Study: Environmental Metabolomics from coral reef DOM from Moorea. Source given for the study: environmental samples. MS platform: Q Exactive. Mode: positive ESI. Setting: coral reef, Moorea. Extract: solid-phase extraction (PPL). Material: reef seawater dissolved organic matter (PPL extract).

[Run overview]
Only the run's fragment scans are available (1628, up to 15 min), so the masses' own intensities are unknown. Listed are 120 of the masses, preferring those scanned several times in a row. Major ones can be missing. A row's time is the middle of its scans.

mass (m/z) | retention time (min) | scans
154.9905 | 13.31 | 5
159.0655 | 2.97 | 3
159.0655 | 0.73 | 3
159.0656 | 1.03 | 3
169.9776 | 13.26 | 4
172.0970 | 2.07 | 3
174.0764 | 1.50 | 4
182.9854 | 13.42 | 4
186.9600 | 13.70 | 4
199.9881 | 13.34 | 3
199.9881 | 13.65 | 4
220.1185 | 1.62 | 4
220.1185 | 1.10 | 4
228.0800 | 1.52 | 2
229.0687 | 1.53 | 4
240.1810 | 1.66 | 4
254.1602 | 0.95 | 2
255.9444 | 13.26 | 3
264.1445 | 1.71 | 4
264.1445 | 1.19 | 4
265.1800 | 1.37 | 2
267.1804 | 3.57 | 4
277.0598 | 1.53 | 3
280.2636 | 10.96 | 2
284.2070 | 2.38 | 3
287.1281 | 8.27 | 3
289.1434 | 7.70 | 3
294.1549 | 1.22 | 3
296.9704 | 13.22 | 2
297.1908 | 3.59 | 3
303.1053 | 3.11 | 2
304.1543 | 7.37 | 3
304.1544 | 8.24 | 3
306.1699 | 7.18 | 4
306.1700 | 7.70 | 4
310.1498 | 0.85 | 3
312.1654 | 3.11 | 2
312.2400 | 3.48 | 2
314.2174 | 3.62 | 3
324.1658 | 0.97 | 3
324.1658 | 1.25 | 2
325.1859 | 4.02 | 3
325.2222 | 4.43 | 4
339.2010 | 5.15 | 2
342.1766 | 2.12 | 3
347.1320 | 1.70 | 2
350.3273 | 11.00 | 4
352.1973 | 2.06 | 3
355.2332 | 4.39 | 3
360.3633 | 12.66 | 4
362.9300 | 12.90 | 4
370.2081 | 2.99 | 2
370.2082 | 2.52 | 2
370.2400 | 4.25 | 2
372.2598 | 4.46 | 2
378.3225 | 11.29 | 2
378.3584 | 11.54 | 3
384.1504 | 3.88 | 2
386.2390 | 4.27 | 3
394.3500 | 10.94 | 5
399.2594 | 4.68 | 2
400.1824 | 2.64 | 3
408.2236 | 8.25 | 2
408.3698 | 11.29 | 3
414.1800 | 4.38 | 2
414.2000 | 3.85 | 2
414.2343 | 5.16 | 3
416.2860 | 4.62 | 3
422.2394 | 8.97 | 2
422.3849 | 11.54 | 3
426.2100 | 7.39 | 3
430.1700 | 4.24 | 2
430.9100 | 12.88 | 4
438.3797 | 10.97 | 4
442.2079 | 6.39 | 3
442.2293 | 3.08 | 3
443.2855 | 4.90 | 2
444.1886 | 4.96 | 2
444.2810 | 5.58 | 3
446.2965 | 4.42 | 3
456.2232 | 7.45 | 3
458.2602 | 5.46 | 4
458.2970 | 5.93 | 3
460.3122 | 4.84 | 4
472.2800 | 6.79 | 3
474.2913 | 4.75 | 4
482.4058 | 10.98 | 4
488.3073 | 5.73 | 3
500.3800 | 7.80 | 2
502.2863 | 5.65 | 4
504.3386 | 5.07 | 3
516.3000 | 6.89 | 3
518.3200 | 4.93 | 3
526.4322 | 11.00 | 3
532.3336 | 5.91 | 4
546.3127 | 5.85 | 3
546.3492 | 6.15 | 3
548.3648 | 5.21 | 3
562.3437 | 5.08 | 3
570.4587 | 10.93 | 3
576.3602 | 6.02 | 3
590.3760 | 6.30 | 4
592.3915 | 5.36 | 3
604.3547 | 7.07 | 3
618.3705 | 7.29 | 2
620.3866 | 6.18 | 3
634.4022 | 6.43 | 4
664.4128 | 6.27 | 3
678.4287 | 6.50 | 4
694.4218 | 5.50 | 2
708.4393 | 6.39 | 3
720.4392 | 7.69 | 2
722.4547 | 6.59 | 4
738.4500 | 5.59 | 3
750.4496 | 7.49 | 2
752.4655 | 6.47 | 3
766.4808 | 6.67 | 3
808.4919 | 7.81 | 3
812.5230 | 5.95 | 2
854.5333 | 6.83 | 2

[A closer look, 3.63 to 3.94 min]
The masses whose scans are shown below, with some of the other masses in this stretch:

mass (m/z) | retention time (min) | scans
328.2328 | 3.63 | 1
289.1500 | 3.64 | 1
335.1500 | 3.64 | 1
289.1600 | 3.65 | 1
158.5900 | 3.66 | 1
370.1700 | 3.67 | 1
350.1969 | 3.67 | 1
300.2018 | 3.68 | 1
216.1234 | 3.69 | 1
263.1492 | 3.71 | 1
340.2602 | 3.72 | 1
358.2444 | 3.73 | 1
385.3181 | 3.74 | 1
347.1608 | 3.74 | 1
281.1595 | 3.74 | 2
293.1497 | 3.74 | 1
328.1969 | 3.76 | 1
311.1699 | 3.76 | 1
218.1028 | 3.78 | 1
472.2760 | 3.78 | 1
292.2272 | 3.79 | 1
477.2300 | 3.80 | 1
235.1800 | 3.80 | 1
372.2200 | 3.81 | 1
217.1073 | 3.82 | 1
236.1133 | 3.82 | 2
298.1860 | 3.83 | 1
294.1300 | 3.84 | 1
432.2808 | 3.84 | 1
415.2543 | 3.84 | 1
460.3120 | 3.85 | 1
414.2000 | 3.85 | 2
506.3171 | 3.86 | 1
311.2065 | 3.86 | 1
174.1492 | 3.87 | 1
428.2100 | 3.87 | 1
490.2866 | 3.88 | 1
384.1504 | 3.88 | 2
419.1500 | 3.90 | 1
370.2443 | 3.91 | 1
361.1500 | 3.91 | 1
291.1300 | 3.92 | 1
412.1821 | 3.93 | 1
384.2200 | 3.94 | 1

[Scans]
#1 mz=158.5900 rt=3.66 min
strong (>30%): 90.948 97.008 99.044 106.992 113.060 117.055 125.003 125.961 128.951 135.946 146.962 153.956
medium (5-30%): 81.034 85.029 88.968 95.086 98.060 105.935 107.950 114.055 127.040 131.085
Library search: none. No confident formula.

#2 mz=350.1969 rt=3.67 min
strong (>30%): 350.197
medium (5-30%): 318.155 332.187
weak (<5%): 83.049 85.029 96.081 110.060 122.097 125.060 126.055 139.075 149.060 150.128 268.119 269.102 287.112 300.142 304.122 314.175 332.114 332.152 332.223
Best ion formula, uncertain: C19H28NO5+.
Peak assignments:
m/z 350.197 precursor
m/z 332.187 C19H26NO4+ loss of H2O
m/z 314.175 C19H24NO3+ loss of 2 H2O
m/z 268.119 C13H18NO5+ loss of C6H10
m/z 150.128 C10H16N+
m/z 149.060 C9H9O2+
m/z 139.075 C8H11O2+
m/z 126.055 C6H8NO2+
m/z 125.060 C7H9O2+
m/z 122.097 C8H12N+
m/z 110.060 C6H8NO+
m/z 96.081 C6H10N+
m/z 85.029 C4H5O2+
m/z 83.049 C5H7O+

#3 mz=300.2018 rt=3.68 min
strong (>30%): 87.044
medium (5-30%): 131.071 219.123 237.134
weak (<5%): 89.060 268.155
Tentatively Hexaethylene glycol, OCCOCCOCCOCCOCCOCCO (C12H26O7, [M+NH4]+).
Peak assignments:
m/z 237.134 C10H21O6+
m/z 219.123 C10H19O5+
m/z 131.071 C6H11O3+
m/z 87.044 C4H7O2+
Chance of each structure for C12H26O7 [M+NH4]+:
Hexaethylene glycol, OCCOCCOCCOCCOCCOCCO: 61%
other: 39%

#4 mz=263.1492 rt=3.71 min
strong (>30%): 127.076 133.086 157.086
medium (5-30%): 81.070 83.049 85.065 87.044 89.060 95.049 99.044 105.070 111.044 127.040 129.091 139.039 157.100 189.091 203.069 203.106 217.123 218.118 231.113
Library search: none. Formula candidates: C12H23O6+, score 0.73. Top candidate: [M+H]+ of C12H22O6. Under C12H23O6+: assigned ions: 157.086 C8H13O3+, 139.039 C7H7O3+, 129.091 C7H13O2+, 127.076 C7H11O2+, 127.040 C6H7O3+, 111.044 C6H7O2+, 105.070 C8H9+, 99.044 C5H7O2+, 95.049 C6H7O+, 89.060 C4H9O2+, 87.044 C4H7O2+, 85.065 C5H9O+, 83.049 C5H7O+, 81.070 C6H9+.

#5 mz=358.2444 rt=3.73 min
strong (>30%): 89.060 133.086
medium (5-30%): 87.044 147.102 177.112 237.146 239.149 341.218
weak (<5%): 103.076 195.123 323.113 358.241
C15H36NO8+; most likely C15H32O8 as [M+NH4]+. No structure assigned. Likely class: Organooxygen compounds.
Peak assignments:
m/z 358.241 precursor
m/z 341.218 C15H33O8+ loss of NH3
m/z 239.149 C10H23O6+
m/z 195.123 C8H19O5+
m/z 177.112 C8H17O4+
m/z 147.102 C7H15O3+
m/z 103.076 C5H11O2+
m/z 89.060 C4H9O2+
m/z 87.044 C4H7O2+
Chance of each structure for C15H32O8 [M+NH4]+:
COCCOCCOCCOCCOCCOCCOCCO: 8%
OCCCOCCOCCOCCOCCOCCOCCO: 5%
other: 87%

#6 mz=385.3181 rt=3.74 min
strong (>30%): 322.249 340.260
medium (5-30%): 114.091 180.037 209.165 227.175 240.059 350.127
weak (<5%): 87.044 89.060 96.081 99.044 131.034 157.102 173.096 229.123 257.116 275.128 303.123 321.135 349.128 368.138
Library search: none. Formula candidates: C20H41N4O3+, score 0.34. Losses from the precursor: C2H7N to 340.260. Fragments with one fitting formula: 114.091 C6H12NO+.

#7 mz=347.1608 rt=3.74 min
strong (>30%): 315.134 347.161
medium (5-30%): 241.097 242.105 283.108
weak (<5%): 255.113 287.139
[M+H]+ of C18H22N2O5; a weak lead is COc1cc(-c2nc3c(n2O)C(=O)CC(C)(C)C3)cc(OC)c1OC or something close to it.
Peak assignments:
m/z 347.161 precursor
m/z 315.134 C17H19N2O4+ loss of CH4O
m/z 283.108 C16H15N2O3+
m/z 255.113 C15H15N2O2+ loss of C3H8O3
m/z 241.097 C14H13N2O2+

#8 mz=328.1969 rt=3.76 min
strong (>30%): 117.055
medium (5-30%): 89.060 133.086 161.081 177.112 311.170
[M+NH4]+ of C13H26O8, probably COC(=O)COCCOCCOCCOCCOCCO. Likely class: Carboxylic acids and derivatives.
Peak assignments:
m/z 311.170 C13H27O8+ loss of NH3
m/z 177.112 C8H17O4+ (piece *CCOCCOCCOCCO)
m/z 161.081 C7H13O4+
m/z 117.055 C5H9O3+
m/z 89.060 C4H9O2+ (piece *CCOCCO)
Chance of each structure for C13H26O8 [M+NH4]+:
COC(=O)COCCOCCOCCOCCOCCO: 73%
other: 27%

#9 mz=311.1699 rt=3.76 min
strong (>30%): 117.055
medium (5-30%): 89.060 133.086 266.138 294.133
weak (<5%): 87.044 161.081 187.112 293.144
Elutes with scan 8, and the two masses fit one molecule, C13H26O8, as [M+NH4]+ there and [M+H]+ here. [M+H]+ of C13H26O8; a weak lead is COC(=O)COCCOCCOCCOCCOCCO or something close to it.
Peak assignments:
m/z 161.081 C7H13O4+
m/z 117.055 C5H9O3+
m/z 89.060 C4H9O2+
Chance of each structure for C13H26O8 [M+H]+:
COC(=O)COCCOCCOCCOCCOCCO: 21%
other: 79%

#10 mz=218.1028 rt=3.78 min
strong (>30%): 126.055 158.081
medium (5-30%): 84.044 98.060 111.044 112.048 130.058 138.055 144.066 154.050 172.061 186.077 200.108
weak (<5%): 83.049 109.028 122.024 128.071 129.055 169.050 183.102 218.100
C9H16NO5+; most likely C9H15NO5 as [M+H]+. No structure assigned.
Peak assignments:
m/z 218.100 precursor
m/z 186.077 C8H12NO4+ loss of CH4O
m/z 172.061 C7H10NO4+ loss of C2H6O
m/z 158.081 C7H12NO3+ loss of C2H4O2
m/z 154.050 C7H8NO3+
m/z 144.066 C6H10NO3+ loss of C3H6O2
m/z 138.055 C7H8NO2+
m/z 126.055 C6H8NO2+ loss of C3H8O3
m/z 111.044 C6H7O2+
m/z 98.060 C5H8NO+
m/z 84.044 C4H6NO+

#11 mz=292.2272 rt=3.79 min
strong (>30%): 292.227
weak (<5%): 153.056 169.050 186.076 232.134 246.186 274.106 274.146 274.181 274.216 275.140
Best ion formula, uncertain: C18H30NO2+. This scan alone may not settle the call.

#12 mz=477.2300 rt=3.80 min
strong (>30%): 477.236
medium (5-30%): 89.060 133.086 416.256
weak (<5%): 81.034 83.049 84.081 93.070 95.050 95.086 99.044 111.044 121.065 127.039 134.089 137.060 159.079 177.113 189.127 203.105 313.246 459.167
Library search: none. No confident formula. Fragments with one fitting formula: 127.039 C6H7O3+, 121.065 C8H9O+, 111.044 C6H7O2+, 99.044 C5H7O2+, 95.086 C7H11+, 95.050 C6H7O+, 93.070 C7H9+, 89.060 C4H9O2+, 84.081 C5H10N+, 83.049 C5H7O+, 81.034 C5H5O+.

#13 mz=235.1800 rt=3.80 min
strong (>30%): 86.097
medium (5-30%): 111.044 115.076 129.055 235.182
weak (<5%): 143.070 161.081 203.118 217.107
C14H23N2O+; most likely C14H22N2O as [M+H]+. No structure assigned. Likely class: Benzene and substituted derivatives.
Peak assignments:
m/z 235.182 precursor
m/z 86.097 C5H12N+

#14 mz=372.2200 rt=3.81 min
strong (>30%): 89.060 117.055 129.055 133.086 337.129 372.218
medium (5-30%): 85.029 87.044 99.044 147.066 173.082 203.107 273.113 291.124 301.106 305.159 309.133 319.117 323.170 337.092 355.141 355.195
Best ion formula, uncertain: C22H30NO4+.
Peak assignments:
m/z 372.218 precursor
m/z 273.113 C16H17O4+ loss of C6H13N
m/z 203.107 C13H15O2+
m/z 173.082 C8H13O4+
m/z 147.066 C6H11O4+
m/z 129.055 C6H9O3+
m/z 117.055 C5H9O3+
m/z 99.044 C5H7O2+
m/z 87.044 C4H7O2+
m/z 85.029 C4H5O2+

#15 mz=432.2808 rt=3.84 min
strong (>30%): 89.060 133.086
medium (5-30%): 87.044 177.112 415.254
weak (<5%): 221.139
[M+NH4]+ of C18H38O10, probably Nonaethylene glycol, OCCOCCOCCOCCOCCOCCOCCOCCOCCO. Likely class: Organooxygen compounds.
Peak assignments:
m/z 415.254 C18H39O10+ loss of NH3
m/z 177.112 C8H17O4+ (piece *CCOCCOCCOCCO)
m/z 89.060 C4H9O2+ (piece *CCOCCO)
m/z 87.044 C4H7O2+
Chance of each structure for C18H38O10 [M+NH4]+:
Nonaethylene glycol, OCCOCCOCCOCCOCCOCCOCCOCCOCCO: 88%
other: 12%

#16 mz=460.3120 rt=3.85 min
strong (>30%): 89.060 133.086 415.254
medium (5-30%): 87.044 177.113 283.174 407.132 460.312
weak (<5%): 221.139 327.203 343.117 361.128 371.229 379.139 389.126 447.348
Tentatively PEG-10EO, CCOCCOCCOCCOCCOCCOCCOCCOCCOCCO (C20H42O10, [M+NH4]+). Likely class: Organooxygen compounds.
Peak assignments:
m/z 460.312 precursor
m/z 415.254 C18H39O10+ loss of C2H7N
m/z 221.139 C10H21O5+
m/z 177.113 C8H17O4+
m/z 89.060 C4H9O2+
m/z 87.044 C4H7O2+
Chance of each structure for C20H42O10 [M+NH4]+:
PEG-10EO, CCOCCOCCOCCOCCOCCOCCOCCOCCOCCO: 53%
other: 47%

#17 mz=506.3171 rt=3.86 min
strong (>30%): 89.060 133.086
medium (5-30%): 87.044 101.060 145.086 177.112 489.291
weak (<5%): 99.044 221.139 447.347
C21H48NO12+; most likely C21H44O12 as [M+NH4]+. No structure assigned.
Peak assignments:
m/z 489.291 C21H45O12+ loss of NH3
m/z 177.112 C8H17O4+
m/z 145.086 C7H13O3+
m/z 101.060 C5H9O2+
m/z 89.060 C4H9O2+
m/z 87.044 C4H7O2+
Chance of each structure for C21H44O12 [M+NH4]+:
OCCOCCOCCOCCOCCOCC(O)COCCOCCOCCOCCO (in silico): 6%
OCCOCCOCCOCCOCCOCCOCC(O)COCCOCCOCCO (in silico): 6%
other: 88%

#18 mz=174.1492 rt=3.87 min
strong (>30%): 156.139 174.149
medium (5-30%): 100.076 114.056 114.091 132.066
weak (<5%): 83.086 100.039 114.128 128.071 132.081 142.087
C9H20NO2+; most likely C9H19NO2 as [M+H]+. No structure assigned.
Peak assignments:
m/z 174.149 precursor
m/z 156.139 C9H18NO+ loss of H2O
m/z 114.091 C6H12NO+ loss of C3H8O
m/z 100.076 C5H10NO+ loss of C4H10O

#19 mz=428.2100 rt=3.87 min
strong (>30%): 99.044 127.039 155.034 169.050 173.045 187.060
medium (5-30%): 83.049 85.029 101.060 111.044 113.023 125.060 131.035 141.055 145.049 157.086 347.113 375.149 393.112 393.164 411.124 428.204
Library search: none. Formula candidates: C21H34NO6S+, score 0.12. Fragments with one fitting formula: 173.045 C7H9O5+, 169.050 C8H9O4+, 157.086 C8H13O3+, 155.034 C7H7O4+, 141.055 C7H9O3+, 127.039 C6H7O3+, 125.060 C7H9O2+, 113.023 C5H5O3+, 111.044 C6H7O2+, 101.060 C5H9O2+, 99.044 C5H7O2+, 85.029 C4H5O2+, 83.049 C5H7O+.

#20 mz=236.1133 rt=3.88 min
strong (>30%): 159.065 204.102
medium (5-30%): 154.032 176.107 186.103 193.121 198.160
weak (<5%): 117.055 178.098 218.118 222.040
[M+NH4]+ of C9H14O6; a weak lead is triacetin, CC(=O)OCC(COC(C)=O)OC(C)=O or something close to it. This scan alone may not settle the call.
Peak assignments:
m/z 159.065 C7H11O4+ loss of C2H7NO2
m/z 117.055 C5H9O3+
Chance of each structure for C9H14O6 [M+NH4]+:
triacetin, CC(=O)OCC(COC(C)=O)OC(C)=O: 36%
dimethyl 3-acetyloxypentanedioate, COC(=O)CC(CC(=O)OC)OC(C)=O: 3%
other: 61%

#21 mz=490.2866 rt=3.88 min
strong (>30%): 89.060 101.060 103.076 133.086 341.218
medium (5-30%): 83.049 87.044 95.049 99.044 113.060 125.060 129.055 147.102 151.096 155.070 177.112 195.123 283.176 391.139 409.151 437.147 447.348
Best ion formula, uncertain: C20H44NO12+. This ion alone may not settle the call.
Peak assignments:
m/z 341.218 C15H33O8+
m/z 283.176 C12H27O7+
m/z 195.123 C8H19O5+
m/z 177.112 C8H17O4+
m/z 155.070 C8H11O3+
m/z 151.096 C6H15O4+
m/z 147.102 C7H15O3+
m/z 129.055 C6H9O3+
m/z 125.060 C7H9O2+
m/z 113.060 C6H9O2+
m/z 103.076 C5H11O2+
m/z 101.060 C5H9O2+
m/z 99.044 C5H7O2+
m/z 95.049 C6H7O+
m/z 89.060 C4H9O2+
m/z 87.044 C4H7O2+
m/z 83.049 C5H7O+

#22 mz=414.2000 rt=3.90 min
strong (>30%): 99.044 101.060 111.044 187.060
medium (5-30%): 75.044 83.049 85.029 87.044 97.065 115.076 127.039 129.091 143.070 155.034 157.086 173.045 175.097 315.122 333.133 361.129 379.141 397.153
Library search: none. No confident formula. Fragments with one fitting formula: 173.045 C7H9O5+, 157.086 C8H13O3+, 155.034 C7H7O4+, 143.070 C7H11O3+, 129.091 C7H13O2+, 127.039 C6H7O3+, 115.076 C6H11O2+, 111.044 C6H7O2+, 101.060 C5H9O2+, 99.044 C5H7O2+, 97.065 C6H9O+, 87.044 C4H7O2+, 85.029 C4H5O2+, 83.049 C5H7O+, 75.044 C3H7O2+.

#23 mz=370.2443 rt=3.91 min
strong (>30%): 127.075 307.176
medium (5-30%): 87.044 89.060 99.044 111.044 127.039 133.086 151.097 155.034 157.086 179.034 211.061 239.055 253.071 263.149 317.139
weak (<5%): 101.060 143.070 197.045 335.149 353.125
C16H36NO8+; most likely C16H32O8 as [M+NH4]+. No structure assigned.
Peak assignments:
m/z 307.176 C14H27O7+
m/z 157.086 C8H13O3+
m/z 155.034 C7H7O4+
m/z 151.097 C6H15O4+
m/z 143.070 C7H11O3+
m/z 127.075 C7H11O2+
m/z 127.039 C6H7O3+
m/z 111.044 C6H7O2+
m/z 101.060 C5H9O2+
m/z 99.044 C5H7O2+
m/z 89.060 C4H9O2+
m/z 87.044 C4H7O2+

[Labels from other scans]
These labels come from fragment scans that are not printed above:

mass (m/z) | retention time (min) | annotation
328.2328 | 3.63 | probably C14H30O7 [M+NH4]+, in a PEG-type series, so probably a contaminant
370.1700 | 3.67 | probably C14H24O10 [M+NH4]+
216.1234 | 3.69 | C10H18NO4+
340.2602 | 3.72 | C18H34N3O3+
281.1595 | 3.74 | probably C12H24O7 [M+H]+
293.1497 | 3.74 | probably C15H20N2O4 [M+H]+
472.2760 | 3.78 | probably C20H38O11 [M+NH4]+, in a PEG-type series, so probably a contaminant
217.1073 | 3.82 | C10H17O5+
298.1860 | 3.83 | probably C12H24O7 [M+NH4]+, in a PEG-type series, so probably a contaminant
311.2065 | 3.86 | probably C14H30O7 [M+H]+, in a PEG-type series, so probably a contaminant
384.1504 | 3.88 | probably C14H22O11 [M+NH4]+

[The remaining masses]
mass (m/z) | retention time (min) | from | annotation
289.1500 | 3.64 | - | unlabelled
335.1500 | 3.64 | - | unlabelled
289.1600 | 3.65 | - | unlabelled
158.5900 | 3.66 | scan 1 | unlabelled
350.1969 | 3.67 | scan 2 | tentatively C19H28NO5+
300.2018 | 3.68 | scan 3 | tentatively Hexaethylene glycol, C12H26O7 [M+NH4]+, usually a lab contaminant
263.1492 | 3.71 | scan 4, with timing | probably [M+H-H2O]+ of the molecule that gives 281.1595 (C12H24O7)
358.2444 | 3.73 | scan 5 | probably C15H32O8 [M+NH4]+, in a PEG-type series, so probably a contaminant
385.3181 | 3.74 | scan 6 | unlabelled
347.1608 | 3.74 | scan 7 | tentatively COc1cc(-c2nc3c(n2O)C(=O)CC(C)(C)C3)cc(OC)c1OC or an isomer, C18H22N2O5 [M+H]+
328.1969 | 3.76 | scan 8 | likely COC(=O)COCCOCCOCCOCCOCCO, C13H26O8 [M+NH4]+, usually a lab contaminant
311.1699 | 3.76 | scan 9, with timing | probably [M+H]+ of the molecule that gives 328.1969 (likely COC(=O)COCCOCCOCCOCCOCCO), usually a lab contaminant
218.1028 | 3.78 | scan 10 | probably C9H15NO5 [M+H]+
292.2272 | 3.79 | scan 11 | tentatively C18H30NO2+
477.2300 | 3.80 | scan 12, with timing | probably [M+Na]+ of the molecule that gives 472.2760 (C20H38O11), in a PEG-type series, so probably a contaminant
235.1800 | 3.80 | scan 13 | probably C14H22N2O [M+H]+
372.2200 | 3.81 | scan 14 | tentatively C22H30NO4+
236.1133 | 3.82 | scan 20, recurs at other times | tentatively triacetin or an isomer, C9H14O6 [M+NH4]+ (perhaps background, or a peak's tail)
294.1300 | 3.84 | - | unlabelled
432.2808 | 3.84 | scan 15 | likely Nonaethylene glycol, C18H38O10 [M+NH4]+, usually a lab contaminant
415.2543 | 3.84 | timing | probably [M+H]+ of the molecule that gives 432.2808 (likely Nonaethylene glycol), usually a lab contaminant
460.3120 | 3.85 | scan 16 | tentatively PEG-10EO, C20H42O10 [M+NH4]+, usually a lab contaminant
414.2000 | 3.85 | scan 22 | unlabelled
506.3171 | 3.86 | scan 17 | probably C21H44O12 [M+NH4]+, in a PEG-type series, so probably a contaminant
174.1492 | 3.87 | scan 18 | probably C9H19NO2 [M+H]+
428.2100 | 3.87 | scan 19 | unlabelled
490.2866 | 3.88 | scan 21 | tentatively C20H44NO12+
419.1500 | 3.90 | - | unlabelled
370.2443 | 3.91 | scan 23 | probably C16H32O8 [M+NH4]+
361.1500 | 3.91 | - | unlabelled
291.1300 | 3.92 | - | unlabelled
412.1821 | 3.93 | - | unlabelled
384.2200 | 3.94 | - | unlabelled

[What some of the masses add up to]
- At 3.74 min, 2 masses probably come from one molecule, C12H24O7: 281.1595 [M+H]+ and 263.1492 [M+H-H2O]+.
- At 3.76 min, 2 masses probably come from one molecule, likely COC(=O)COCCOCCOCCOCCOCCO (C13H26O8), usually a lab contaminant: 328.1969 [M+NH4]+ and 311.1699 [M+H]+.
- At 3.78 min, 2 masses probably come from one molecule, C20H38O11, in a PEG-type series, so probably a contaminant: 472.2760 [M+NH4]+ and 477.2300 [M+Na]+.
- At 3.84 min, 2 masses probably come from one molecule, likely Nonaethylene glycol (C18H38O10), usually a lab contaminant: 432.2808 [M+NH4]+ and 415.2543 [M+H]+.